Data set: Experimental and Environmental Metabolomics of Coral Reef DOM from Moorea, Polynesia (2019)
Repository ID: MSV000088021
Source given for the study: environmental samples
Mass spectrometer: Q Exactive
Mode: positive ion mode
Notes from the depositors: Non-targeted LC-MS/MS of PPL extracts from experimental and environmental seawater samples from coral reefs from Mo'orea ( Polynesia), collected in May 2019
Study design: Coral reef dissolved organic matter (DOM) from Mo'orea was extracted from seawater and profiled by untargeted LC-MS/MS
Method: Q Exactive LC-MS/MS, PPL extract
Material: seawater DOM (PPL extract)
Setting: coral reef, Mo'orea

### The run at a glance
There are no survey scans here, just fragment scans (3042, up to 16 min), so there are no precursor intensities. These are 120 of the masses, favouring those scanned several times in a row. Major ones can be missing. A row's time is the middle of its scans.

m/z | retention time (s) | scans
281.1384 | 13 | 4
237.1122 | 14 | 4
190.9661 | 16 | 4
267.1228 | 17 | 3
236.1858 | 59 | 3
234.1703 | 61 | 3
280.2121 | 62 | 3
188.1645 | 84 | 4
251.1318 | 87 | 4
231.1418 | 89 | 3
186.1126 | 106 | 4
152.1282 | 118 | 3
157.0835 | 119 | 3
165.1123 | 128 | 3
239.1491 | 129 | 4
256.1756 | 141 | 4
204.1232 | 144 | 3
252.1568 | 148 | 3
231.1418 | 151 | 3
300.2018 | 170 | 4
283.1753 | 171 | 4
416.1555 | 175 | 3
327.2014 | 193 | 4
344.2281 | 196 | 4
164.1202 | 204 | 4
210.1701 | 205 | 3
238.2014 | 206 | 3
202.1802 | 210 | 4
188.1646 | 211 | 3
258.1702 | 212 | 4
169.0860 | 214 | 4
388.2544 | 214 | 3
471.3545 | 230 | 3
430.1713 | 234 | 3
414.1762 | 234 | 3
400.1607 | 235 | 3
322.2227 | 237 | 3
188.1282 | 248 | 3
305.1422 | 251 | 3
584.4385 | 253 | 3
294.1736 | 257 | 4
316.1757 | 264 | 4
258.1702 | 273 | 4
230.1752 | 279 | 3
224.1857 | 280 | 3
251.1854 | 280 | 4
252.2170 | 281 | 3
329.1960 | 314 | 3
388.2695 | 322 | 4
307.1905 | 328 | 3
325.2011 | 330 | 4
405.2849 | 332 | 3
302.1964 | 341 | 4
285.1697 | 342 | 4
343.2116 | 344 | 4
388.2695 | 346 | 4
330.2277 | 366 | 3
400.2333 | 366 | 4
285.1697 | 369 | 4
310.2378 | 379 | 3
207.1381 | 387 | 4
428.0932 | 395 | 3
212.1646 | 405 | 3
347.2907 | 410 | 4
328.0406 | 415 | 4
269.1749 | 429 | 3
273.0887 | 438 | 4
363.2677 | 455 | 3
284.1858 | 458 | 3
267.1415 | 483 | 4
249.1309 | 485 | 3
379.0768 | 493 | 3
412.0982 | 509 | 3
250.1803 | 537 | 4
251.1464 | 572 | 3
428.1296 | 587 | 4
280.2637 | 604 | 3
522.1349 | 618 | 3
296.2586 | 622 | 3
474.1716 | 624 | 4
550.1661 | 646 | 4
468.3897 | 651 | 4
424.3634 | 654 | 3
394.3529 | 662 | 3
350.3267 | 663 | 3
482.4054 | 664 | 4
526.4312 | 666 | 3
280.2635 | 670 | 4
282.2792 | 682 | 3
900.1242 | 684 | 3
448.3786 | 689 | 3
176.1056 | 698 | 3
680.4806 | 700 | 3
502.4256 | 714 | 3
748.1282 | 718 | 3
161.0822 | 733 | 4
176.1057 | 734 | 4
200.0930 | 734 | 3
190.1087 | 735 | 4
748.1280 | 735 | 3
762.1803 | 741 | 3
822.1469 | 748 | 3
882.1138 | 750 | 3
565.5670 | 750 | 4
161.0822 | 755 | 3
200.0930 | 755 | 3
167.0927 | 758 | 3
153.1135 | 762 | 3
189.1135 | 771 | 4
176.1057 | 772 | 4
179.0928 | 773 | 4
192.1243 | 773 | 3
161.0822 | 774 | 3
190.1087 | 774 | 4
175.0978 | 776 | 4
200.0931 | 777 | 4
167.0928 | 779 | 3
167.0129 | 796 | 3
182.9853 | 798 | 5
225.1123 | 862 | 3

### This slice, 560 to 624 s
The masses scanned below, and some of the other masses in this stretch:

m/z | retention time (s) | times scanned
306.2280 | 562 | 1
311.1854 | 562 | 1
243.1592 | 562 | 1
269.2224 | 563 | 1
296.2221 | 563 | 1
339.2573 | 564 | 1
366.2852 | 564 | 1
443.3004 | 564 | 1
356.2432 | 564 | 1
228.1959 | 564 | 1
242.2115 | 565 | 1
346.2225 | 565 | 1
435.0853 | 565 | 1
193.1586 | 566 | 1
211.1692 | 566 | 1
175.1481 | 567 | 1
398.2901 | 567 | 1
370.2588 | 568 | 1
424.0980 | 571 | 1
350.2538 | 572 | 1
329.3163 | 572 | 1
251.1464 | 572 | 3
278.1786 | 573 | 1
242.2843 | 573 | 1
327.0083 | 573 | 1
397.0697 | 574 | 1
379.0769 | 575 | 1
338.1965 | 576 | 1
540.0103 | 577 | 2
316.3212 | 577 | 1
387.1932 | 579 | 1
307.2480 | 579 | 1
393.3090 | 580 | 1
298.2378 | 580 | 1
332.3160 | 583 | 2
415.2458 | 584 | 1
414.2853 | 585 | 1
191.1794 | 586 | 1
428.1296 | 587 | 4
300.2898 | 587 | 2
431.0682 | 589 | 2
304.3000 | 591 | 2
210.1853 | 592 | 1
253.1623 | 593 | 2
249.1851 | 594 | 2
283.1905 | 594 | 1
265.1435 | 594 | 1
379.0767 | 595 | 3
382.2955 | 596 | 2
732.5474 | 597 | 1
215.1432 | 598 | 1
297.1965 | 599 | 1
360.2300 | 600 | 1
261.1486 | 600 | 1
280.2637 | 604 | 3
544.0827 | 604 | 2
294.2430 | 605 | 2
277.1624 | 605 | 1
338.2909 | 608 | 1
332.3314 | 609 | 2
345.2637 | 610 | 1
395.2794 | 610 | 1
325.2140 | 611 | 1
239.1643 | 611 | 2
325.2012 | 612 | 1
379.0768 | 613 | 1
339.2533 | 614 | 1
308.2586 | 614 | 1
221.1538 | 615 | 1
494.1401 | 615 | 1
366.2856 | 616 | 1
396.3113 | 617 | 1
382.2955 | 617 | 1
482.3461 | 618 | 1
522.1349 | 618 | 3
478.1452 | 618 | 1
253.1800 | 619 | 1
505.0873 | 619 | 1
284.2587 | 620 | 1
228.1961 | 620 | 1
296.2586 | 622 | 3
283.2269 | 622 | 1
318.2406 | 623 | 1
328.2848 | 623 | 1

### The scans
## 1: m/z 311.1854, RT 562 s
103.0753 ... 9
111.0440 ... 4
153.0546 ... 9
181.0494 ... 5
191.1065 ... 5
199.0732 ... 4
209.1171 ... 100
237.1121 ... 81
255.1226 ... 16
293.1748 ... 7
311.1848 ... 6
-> Best ion formula, uncertain: C17H27O5+. Confidence 0.83.
Peaks: m/z 103.0753 C5H11O2+; m/z 111.0440 C6H7O2+; m/z 153.0546 C8H9O3+; m/z 181.0494 C9H9O4+; m/z 191.1065 C12H15O2+; m/z 209.1171 C12H17O3+; m/z 237.1121 C13H17O4+ (loss of C4H10O); m/z 255.1226 C13H19O5+ (loss of C4H8); m/z 293.1748 C17H25O4+ (loss of H2O); m/z 311.1848 C17H27O5+ (precursor)

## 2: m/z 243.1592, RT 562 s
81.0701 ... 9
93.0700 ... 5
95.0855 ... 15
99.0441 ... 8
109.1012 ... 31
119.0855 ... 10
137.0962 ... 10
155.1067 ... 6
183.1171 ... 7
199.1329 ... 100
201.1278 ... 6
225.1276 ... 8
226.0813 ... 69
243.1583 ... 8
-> Best ion formula, uncertain: C13H23O4+. Confidence 0.85.
Peaks: m/z 81.0701 C6H9+; m/z 93.0700 C7H9+; m/z 95.0855 C7H11+; m/z 99.0441 C5H7O2+; m/z 109.1012 C8H13+; m/z 119.0855 C9H11+; m/z 137.0962 C9H13O+; m/z 155.1067 C9H15O2+ (loss of C4H8O2); m/z 199.1329 C11H19O3+ (loss of C2H4O); m/z 243.1583 C13H23O4+ (precursor)

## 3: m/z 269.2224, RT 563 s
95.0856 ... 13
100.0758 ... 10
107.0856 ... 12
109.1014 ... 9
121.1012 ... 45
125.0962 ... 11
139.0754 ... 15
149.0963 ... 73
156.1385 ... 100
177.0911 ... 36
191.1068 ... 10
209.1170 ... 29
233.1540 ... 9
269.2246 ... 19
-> Best ion formula, uncertain: C15H29N2O2+. Another ion of the same compound would help confirm this. Confidence 0.83.
Peaks: m/z 95.0856 C7H11+; m/z 100.0758 C5H10NO+; m/z 107.0856 C8H11+; m/z 109.1014 C8H13+; m/z 125.0962 C8H13O+; m/z 139.0754 C8H11O2+; m/z 156.1385 C9H18NO+; m/z 269.2246 C15H29N2O2+ (precursor)

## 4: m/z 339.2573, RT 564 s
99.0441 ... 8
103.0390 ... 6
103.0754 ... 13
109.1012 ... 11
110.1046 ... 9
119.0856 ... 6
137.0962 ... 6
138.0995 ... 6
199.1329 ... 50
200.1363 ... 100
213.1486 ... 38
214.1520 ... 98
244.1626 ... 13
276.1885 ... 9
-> Best ion formula, uncertain: C16H36NO6+. What was isolated is the M+1 isotope of that ion.

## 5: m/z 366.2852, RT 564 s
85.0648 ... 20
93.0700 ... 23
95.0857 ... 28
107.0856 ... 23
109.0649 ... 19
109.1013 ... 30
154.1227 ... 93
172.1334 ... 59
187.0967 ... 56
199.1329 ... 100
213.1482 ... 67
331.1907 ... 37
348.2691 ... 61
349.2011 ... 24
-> Fragments with one fitting formula: 154.1227 C9H16NO+, 109.1013 C8H13+, 109.0649 C7H9O+, 107.0856 C8H11+, 95.0857 C7H11+, 93.0700 C7H9+, 85.0648 C5H9O+. Tentative formulas, best first: C18H40NO6+ 0.31. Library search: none.

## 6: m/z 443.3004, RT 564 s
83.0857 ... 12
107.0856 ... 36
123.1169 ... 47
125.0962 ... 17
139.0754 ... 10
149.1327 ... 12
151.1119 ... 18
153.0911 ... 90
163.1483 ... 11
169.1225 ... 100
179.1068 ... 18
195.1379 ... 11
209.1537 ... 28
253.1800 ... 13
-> C24H43O7+; most likely C24H42O7 as [M+H]+. No structure assigned. Confidence 0.85.
Peaks: m/z 83.0857 C6H11+; m/z 107.0856 C8H11+; m/z 123.1169 C9H15+; m/z 125.0962 C8H13O+; m/z 139.0754 C8H11O2+; m/z 149.1327 C11H17+; m/z 151.1119 C10H15O+; m/z 153.0911 C9H13O2+; m/z 163.1483 C12H19+; m/z 169.1225 C10H17O2+; m/z 179.1068 C11H15O2+; m/z 195.1379 C12H19O2+; m/z 209.1537 C13H21O2+; m/z 253.1800 C15H25O3+

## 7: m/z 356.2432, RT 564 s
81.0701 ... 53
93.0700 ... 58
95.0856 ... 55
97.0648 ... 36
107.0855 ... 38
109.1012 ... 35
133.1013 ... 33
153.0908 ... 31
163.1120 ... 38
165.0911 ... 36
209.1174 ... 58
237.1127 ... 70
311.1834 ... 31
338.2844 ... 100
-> C19H34NO5+; most likely C19H30O5 as [M+NH4]+. No structure assigned. Confidence 0.74.
Peaks: m/z 81.0701 C6H9+; m/z 93.0700 C7H9+; m/z 95.0856 C7H11+; m/z 97.0648 C6H9O+; m/z 107.0855 C8H11+; m/z 109.1012 C8H13+; m/z 153.0908 C9H13O2+; m/z 163.1120 C11H15O+; m/z 165.0911 C10H13O2+; m/z 209.1174 C12H17O3+

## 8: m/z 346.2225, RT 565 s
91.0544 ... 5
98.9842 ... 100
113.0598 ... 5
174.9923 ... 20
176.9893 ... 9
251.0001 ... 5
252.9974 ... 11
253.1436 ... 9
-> Composition C17H32NO6+; not identified further. A better scan would help confirm this. Some main peaks are unassigned, so the spectrum may be mixed.

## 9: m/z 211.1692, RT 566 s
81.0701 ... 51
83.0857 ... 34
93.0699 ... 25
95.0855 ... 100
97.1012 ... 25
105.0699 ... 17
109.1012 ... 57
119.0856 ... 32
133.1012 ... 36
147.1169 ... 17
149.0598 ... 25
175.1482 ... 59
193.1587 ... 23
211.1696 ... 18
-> Likely the lipid FA 13:1;O (C13H24O3, [M+H-H2O]+). Confidence 0.71.
Peaks: m/z 81.0701 C6H9+; m/z 83.0857 C6H11+; m/z 93.0699 C7H9+; m/z 95.0855 C7H11+; m/z 97.1012 C7H13+; m/z 105.0699 C8H9+; m/z 109.1012 C8H13+; m/z 147.1169 C11H15+; m/z 175.1482 C13H19+ (loss of 2 H2O); m/z 193.1587 C13H21O+ (loss of H2O); m/z 211.1696 C13H23O2+ (precursor)

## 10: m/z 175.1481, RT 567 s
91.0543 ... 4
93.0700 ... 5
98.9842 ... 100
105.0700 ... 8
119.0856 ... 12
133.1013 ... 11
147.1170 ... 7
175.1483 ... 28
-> Composition C13H19+; not identified further. Possibly formed in the source. Some main peaks are unassigned, so the spectrum may be mixed.

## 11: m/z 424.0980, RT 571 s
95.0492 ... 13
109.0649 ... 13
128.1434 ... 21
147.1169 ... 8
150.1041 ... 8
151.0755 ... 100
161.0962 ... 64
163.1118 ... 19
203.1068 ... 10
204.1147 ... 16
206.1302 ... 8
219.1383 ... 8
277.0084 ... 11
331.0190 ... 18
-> Fragments with one fitting formula: 163.1118 C11H15O+, 151.0755 C9H11O2+, 147.1169 C11H15+, 128.1434 C8H18N+, 109.0649 C7H9O+, 95.0492 C6H7O+. Formula: undetermined. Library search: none.

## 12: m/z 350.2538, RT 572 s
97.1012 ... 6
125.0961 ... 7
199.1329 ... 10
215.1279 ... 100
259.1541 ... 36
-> Composition C17H36NO6+; not identified further. Some main peaks are unassigned, so the spectrum may be mixed.

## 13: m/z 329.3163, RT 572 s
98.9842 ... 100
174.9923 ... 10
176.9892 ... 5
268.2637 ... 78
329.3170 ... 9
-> C19H41N2O2+; most likely C19H40N2O2 as [M+H]+. No structure assigned. Some main peaks are unassigned, so the spectrum may be mixed.

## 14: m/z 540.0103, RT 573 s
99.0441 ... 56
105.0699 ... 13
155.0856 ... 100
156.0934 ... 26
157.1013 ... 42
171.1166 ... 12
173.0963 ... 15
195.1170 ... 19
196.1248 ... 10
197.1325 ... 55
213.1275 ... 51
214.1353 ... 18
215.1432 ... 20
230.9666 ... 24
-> Fragments with one fitting formula: 171.1166 C13H15+, 157.1013 C12H13+, 155.0856 C12H11+, 105.0699 C8H9+, 99.0441 C5H7O2+. Formula: undetermined. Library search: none.

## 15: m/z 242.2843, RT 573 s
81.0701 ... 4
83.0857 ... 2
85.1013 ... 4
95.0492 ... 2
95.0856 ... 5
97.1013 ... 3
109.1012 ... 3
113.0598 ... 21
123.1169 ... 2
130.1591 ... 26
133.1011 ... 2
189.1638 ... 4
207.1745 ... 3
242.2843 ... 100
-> Composition C16H36N+; not identified further.

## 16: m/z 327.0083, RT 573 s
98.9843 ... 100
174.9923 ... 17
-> Best ion formula, uncertain: C9H19Cl3O4P+. Confidence 0.70. Likely class: Organic phosphoric acids and derivatives.

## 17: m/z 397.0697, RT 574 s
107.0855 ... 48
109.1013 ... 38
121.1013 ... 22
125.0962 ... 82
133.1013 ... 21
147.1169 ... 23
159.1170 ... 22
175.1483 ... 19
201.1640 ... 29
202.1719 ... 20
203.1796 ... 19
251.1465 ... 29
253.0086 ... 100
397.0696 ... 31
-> Fragments with one fitting formula: 159.1170 C12H15+, 147.1169 C11H15+, 125.0962 C8H13O+, 109.1013 C8H13+, 107.0855 C8H11+. Tentative formulas, best first: C16H17N2O8S+ 0.18; C16H22BrN4OS+ 0.18. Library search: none.

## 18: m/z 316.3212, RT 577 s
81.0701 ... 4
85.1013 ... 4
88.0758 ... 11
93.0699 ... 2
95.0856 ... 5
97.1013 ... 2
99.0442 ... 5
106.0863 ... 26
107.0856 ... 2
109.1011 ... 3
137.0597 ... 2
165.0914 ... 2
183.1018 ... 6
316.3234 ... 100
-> Tentative formulas, best first: C19H42NO2+ 0.64. If C19H42NO2+: fragment formulas: 109.1011 C8H13+, 107.0856 C8H11+, 106.0863 C4H12NO2+, 97.1013 C7H13+, 95.0856 C7H11+, 93.0699 C7H9+, 88.0758 C4H10NO+, 85.1013 C6H13+, 81.0701 C6H9+. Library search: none.

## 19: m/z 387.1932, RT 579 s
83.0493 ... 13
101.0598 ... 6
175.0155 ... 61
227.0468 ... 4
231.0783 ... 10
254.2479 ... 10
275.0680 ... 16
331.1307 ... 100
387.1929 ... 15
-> C21H27N2O5+; most likely C21H26N2O5 as [M+H]+. No structure assigned.

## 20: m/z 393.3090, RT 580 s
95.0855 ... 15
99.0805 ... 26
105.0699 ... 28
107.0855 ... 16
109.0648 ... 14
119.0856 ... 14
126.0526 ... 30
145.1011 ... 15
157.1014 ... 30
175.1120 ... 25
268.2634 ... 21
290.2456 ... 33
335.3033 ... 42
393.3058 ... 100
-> Fragments with one fitting formula: 157.1014 C12H13+, 145.1011 C11H13+, 119.0856 C9H11+, 109.0648 C7H9O+, 107.0855 C8H11+, 105.0699 C8H9+, 99.0805 C6H11O+, 95.0855 C7H11+. Formula: undetermined. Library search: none.

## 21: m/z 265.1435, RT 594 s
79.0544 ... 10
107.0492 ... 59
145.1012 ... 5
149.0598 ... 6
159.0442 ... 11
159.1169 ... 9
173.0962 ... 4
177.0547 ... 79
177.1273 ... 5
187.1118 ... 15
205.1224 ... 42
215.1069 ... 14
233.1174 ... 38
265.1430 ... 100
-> Composition C15H21O4+; not identified further. Confidence 1.00.
Peaks: m/z 79.0544 C6H7+; m/z 107.0492 C7H7O+; m/z 145.1012 C11H13+; m/z 149.0598 C9H9O2+; m/z 159.1169 C12H15+; m/z 173.0962 C12H13O+ (loss of C3H8O3); m/z 177.0547 C10H9O3+ (loss of C5H12O); m/z 177.1273 C12H17O+ (loss of C3H4O3); m/z 187.1118 C13H15O+ (loss of C2H6O3); m/z 205.1224 C13H17O2+ (loss of C2H4O2); m/z 215.1069 C14H15O2+; m/z 233.1174 C14H17O3+ (loss of CH4O); m/z 265.1430 C15H21O4+ (precursor)

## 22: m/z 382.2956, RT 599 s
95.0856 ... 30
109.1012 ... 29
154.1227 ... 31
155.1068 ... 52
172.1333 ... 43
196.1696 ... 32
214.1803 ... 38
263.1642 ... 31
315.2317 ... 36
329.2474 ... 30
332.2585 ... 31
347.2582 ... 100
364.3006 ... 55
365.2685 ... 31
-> Composition C22H40NO4+; not identified further. Confidence 1.00.
Peaks: m/z 95.0856 C7H11+; m/z 109.1012 C8H13+; m/z 154.1227 C9H16NO+; m/z 155.1068 C9H15O2+; m/z 172.1333 C9H18NO2+; m/z 196.1696 C12H22NO+; m/z 214.1803 C12H24NO2+; m/z 315.2317 C21H31O2+; m/z 329.2474 C22H33O2+ (loss of 2 H2O + NH3); m/z 332.2585 C21H34NO2+; m/z 347.2582 C22H35O3+ (loss of H2O + NH3); m/z 365.2685 C22H37O4+ (loss of NH3)

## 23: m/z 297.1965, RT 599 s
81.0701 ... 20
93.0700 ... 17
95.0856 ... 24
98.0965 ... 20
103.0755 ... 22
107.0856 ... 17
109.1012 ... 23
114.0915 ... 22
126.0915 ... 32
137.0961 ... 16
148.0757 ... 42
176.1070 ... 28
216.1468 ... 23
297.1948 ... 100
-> C19H25N2O+; most likely C19H24N2O as [M+H]+. No structure assigned. Confidence 0.95. Likely class: Benzene and substituted derivatives.
Peaks: m/z 81.0701 C6H9+; m/z 93.0700 C7H9+; m/z 95.0856 C7H11+; m/z 98.0965 C6H12N+; m/z 107.0856 C8H11+; m/z 109.1012 C8H13+; m/z 114.0915 C6H12NO+; m/z 126.0915 C7H12NO+; m/z 137.0961 C9H13O+; m/z 148.0757 C9H10NO+; m/z 176.1070 C11H14NO+; m/z 297.1948 C19H25N2O+ (precursor)

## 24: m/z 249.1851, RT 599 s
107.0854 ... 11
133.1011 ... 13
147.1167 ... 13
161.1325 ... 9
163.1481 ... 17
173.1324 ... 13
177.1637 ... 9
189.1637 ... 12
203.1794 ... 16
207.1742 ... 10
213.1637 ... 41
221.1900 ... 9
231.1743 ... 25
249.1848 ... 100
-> Composition C16H25O2+; not identified further. Confidence 1.00.
Peaks: m/z 107.0854 C8H11+; m/z 147.1167 C11H15+; m/z 161.1325 C12H17+ (loss of C4H8O2); m/z 163.1481 C12H19+ (loss of C4H6O2); m/z 173.1324 C13H17+ (loss of C3H8O2); m/z 177.1637 C13H21+ (loss of C3H4O2); m/z 189.1637 C14H21+ (loss of C2H4O2); m/z 203.1794 C15H23+ (loss of CH2O2); m/z 207.1742 C14H23O+ (loss of C2H2O); m/z 213.1637 C16H21+ (loss of 2 H2O); m/z 221.1900 C15H25O+ (loss of CO); m/z 231.1743 C16H23O+ (loss of H2O); m/z 249.1848 C16H25O2+ (precursor)

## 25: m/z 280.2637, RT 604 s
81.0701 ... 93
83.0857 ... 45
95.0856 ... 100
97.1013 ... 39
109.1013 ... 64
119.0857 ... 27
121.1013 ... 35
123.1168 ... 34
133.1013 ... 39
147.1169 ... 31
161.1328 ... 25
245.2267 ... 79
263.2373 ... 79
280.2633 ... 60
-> Composition C18H34NO+; not identified further. Confidence 0.99. Likely class: Fatty Acyls.
Peaks: m/z 81.0701 C6H9+; m/z 83.0857 C6H11+; m/z 95.0856 C7H11+; m/z 97.1013 C7H13+; m/z 109.1013 C8H13+; m/z 119.0857 C9H11+; m/z 123.1168 C9H15+; m/z 147.1169 C11H15+; m/z 245.2267 C18H29+ (loss of H2O + NH3); m/z 263.2373 C18H31O+ (loss of NH3); m/z 280.2633 C18H34NO+ (precursor)

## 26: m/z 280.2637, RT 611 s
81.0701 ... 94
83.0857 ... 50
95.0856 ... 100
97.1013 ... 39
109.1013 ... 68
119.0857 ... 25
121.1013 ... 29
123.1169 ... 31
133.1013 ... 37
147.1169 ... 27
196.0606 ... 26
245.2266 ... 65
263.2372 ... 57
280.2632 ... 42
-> Composition C18H34NO+; not identified further. Confidence 0.99. Likely class: Fatty Acyls.
Peaks: m/z 81.0701 C6H9+; m/z 83.0857 C6H11+; m/z 95.0856 C7H11+; m/z 97.1013 C7H13+; m/z 109.1013 C8H13+; m/z 119.0857 C9H11+; m/z 123.1169 C9H15+; m/z 147.1169 C11H15+; m/z 245.2266 C18H29+ (loss of H2O + NH3); m/z 263.2372 C18H31O+ (loss of NH3); m/z 280.2632 C18H34NO+ (precursor)

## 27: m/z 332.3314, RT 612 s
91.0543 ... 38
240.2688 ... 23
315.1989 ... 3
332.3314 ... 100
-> [M]+ of C23H42N: Benzyl-dimethyl-tetradecylammonium, CCCCCCCCCCCCCC[N+](C)(C)Cc1ccccc1, or an isomer much like it. Confidence 0.96. Likely class: Benzene and substituted derivatives.
Peaks: m/z 91.0543 C7H7+; m/z 240.2688 C16H34N+ (loss of C7H8); m/z 332.3314 C23H42N+ (precursor)

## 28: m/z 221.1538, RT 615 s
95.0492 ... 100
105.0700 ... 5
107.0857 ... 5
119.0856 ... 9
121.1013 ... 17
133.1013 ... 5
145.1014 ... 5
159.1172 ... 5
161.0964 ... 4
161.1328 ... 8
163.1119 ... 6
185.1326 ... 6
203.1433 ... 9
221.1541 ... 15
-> Composition C14H21O2+; not identified further. Confidence 1.00.
Peaks: m/z 95.0492 C6H7O+; m/z 105.0700 C8H9+; m/z 107.0857 C8H11+; m/z 119.0856 C9H11+; m/z 145.1014 C11H13+ (loss of C3H8O2); m/z 159.1172 C12H15+ (loss of C2H6O2); m/z 161.0964 C11H13O+ (loss of C3H8O); m/z 161.1328 C12H17+ (loss of C2H4O2); m/z 163.1119 C11H15O+ (loss of C3H6O); m/z 185.1326 C14H17+ (loss of 2 H2O); m/z 203.1433 C14H19O+ (loss of H2O); m/z 221.1541 C14H21O2+ (precursor)

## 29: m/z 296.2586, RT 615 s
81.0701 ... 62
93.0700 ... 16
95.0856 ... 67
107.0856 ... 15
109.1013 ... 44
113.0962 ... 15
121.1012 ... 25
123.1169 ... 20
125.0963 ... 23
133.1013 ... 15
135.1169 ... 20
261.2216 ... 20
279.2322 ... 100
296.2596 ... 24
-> Composition C18H34NO2+; not identified further. Confidence 1.00.
Peaks: m/z 81.0701 C6H9+; m/z 93.0700 C7H9+; m/z 95.0856 C7H11+; m/z 107.0856 C8H11+; m/z 109.1013 C8H13+; m/z 113.0962 C7H13O+; m/z 123.1169 C9H15+; m/z 125.0963 C8H13O+; m/z 135.1169 C10H15+; m/z 261.2216 C18H29O+ (loss of H2O + NH3); m/z 279.2322 C18H31O2+ (loss of NH3); m/z 296.2596 C18H34NO2+ (precursor)

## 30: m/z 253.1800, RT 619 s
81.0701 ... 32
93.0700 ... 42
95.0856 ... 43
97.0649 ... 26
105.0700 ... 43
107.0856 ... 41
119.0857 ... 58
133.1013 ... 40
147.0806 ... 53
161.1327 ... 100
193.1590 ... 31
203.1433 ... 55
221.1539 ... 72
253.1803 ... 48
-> Composition C15H25O3+; not identified further. Confidence 1.00.
Peaks: m/z 81.0701 C6H9+; m/z 93.0700 C7H9+; m/z 95.0856 C7H11+; m/z 97.0649 C6H9O+; m/z 105.0700 C8H9+; m/z 107.0856 C8H11+; m/z 119.0857 C9H11+; m/z 161.1327 C12H17+ (loss of C3H8O3); m/z 193.1590 C13H21O+ (loss of C2H4O2); m/z 203.1433 C14H19O+; m/z 221.1539 C14H21O2+ (loss of CH4O); m/z 253.1803 C15H25O3+ (precursor)

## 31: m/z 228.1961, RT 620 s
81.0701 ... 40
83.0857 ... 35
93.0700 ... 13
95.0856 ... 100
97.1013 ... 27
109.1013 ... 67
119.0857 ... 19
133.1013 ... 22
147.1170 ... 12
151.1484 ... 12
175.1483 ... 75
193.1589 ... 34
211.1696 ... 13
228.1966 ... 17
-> Composition C13H26NO2+; not identified further. Confidence 1.00. Likely class: Fatty Acyls.
Peaks: m/z 81.0701 C6H9+; m/z 83.0857 C6H11+; m/z 93.0700 C7H9+; m/z 95.0856 C7H11+; m/z 97.1013 C7H13+; m/z 109.1013 C8H13+; m/z 119.0857 C9H11+; m/z 147.1170 C11H15+; m/z 151.1484 C11H19+ (loss of C2H7NO2); m/z 175.1483 C13H19+ (loss of 2 H2O + NH3); m/z 193.1589 C13H21O+ (loss of H2O + NH3); m/z 211.1696 C13H23O2+ (loss of NH3); m/z 228.1966 C13H26NO2+ (precursor)

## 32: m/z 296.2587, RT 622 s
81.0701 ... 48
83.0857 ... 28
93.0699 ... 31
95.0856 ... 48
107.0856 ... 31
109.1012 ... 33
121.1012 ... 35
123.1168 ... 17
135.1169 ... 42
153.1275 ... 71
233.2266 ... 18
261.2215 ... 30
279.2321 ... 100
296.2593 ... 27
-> Composition C18H34NO2+; not identified further. Confidence 1.00.
Peaks: m/z 81.0701 C6H9+; m/z 83.0857 C6H11+; m/z 93.0699 C7H9+; m/z 95.0856 C7H11+; m/z 107.0856 C8H11+; m/z 109.1012 C8H13+; m/z 123.1168 C9H15+; m/z 135.1169 C10H15+; m/z 153.1275 C10H17O+; m/z 233.2266 C17H29+ (loss of CH5NO2); m/z 261.2215 C18H29O+ (loss of H2O + NH3); m/z 279.2321 C18H31O2+ (loss of NH3); m/z 296.2593 C18H34NO2+ (precursor)

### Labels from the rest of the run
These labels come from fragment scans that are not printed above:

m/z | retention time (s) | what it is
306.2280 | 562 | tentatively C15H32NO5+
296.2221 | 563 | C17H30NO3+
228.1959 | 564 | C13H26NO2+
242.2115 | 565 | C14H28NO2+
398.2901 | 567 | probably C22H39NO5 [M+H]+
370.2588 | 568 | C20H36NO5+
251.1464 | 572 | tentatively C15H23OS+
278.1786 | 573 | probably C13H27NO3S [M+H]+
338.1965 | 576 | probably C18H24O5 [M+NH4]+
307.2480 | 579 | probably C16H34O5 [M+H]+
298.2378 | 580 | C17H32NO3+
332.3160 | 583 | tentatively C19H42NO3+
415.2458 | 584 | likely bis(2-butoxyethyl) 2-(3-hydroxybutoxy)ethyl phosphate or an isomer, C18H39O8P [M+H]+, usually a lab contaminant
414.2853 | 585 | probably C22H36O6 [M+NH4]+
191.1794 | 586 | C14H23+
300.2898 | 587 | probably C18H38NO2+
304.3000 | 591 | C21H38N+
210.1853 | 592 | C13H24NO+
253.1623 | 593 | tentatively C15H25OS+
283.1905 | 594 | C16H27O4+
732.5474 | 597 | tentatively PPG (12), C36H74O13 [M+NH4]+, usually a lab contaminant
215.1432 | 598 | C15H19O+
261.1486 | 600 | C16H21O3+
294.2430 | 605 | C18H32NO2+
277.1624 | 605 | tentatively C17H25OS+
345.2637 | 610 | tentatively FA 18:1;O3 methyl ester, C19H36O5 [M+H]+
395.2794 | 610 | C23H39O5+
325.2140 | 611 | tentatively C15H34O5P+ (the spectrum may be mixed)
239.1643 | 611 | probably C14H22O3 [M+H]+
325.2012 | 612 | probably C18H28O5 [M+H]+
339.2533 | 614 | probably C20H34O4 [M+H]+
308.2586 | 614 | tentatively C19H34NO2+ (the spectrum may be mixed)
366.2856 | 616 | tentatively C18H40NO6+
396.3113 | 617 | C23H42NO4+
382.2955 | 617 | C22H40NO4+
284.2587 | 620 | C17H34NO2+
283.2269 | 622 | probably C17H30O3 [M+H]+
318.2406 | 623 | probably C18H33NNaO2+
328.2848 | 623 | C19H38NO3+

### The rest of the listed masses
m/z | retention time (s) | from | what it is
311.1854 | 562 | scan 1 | tentatively C17H27O5+
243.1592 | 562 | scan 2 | tentatively C13H23O4+
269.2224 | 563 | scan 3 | tentatively C15H29N2O2+
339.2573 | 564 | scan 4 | perhaps an isotope peak of C16H36NO6+
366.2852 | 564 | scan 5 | unknown
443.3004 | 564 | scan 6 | probably C24H42O7 [M+H]+
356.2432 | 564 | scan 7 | probably C19H30O5 [M+NH4]+
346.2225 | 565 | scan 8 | probably C17H32NO6+ (the spectrum may be mixed)
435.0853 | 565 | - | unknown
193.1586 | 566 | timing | probably [M+H-2H2O]+ of the molecule that gives 211.1692 (likely FA 13:1;O)
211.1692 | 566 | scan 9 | likely FA 13:1;O, C13H24O3 [M+H-H2O]+
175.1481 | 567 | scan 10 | probably C13H19+ (the spectrum may be mixed)
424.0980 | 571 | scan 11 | unknown
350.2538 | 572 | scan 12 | probably C17H36NO6+ (the spectrum may be mixed)
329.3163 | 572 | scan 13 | probably C19H40N2O2 [M+H]+ (the spectrum may be mixed)
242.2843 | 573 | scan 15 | probably C16H36N+
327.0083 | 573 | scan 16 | tentatively C9H19Cl3O4P+
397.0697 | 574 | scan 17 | unknown
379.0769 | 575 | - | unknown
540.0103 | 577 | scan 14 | unknown
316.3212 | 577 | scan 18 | unknown
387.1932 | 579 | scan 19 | probably C21H26N2O5 [M+H]+
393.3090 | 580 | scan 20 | unknown
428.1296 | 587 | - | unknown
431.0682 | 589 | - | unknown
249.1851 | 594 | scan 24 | C16H25O2+
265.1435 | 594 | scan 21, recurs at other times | C15H21O4+ (perhaps background, or a peak's tail)
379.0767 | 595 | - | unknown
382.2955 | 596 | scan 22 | C22H40NO4+
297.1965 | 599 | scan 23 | probably C19H24N2O [M+H]+
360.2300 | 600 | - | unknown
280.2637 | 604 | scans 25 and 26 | C18H34NO+
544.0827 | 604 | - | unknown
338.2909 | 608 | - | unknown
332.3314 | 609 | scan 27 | Benzyl-dimethyl-tetradecylammonium or an isomer, C23H42N [M]+, usually a lab contaminant
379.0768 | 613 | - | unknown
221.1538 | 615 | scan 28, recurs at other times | C14H21O2+ (perhaps background, or a peak's tail)
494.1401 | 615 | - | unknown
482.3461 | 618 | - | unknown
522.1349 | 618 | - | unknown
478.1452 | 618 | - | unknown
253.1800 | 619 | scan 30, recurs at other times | C15H25O3+ (perhaps background, or a peak's tail)
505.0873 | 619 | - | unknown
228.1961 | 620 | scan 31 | C13H26NO2+
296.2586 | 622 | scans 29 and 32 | C18H34NO2+

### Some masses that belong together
- At 566 s, 2 masses probably come from one molecule, likely FA 13:1;O (C13H24O3): 211.1692 [M+H-H2O]+ and 193.1586 [M+H-2H2O]+.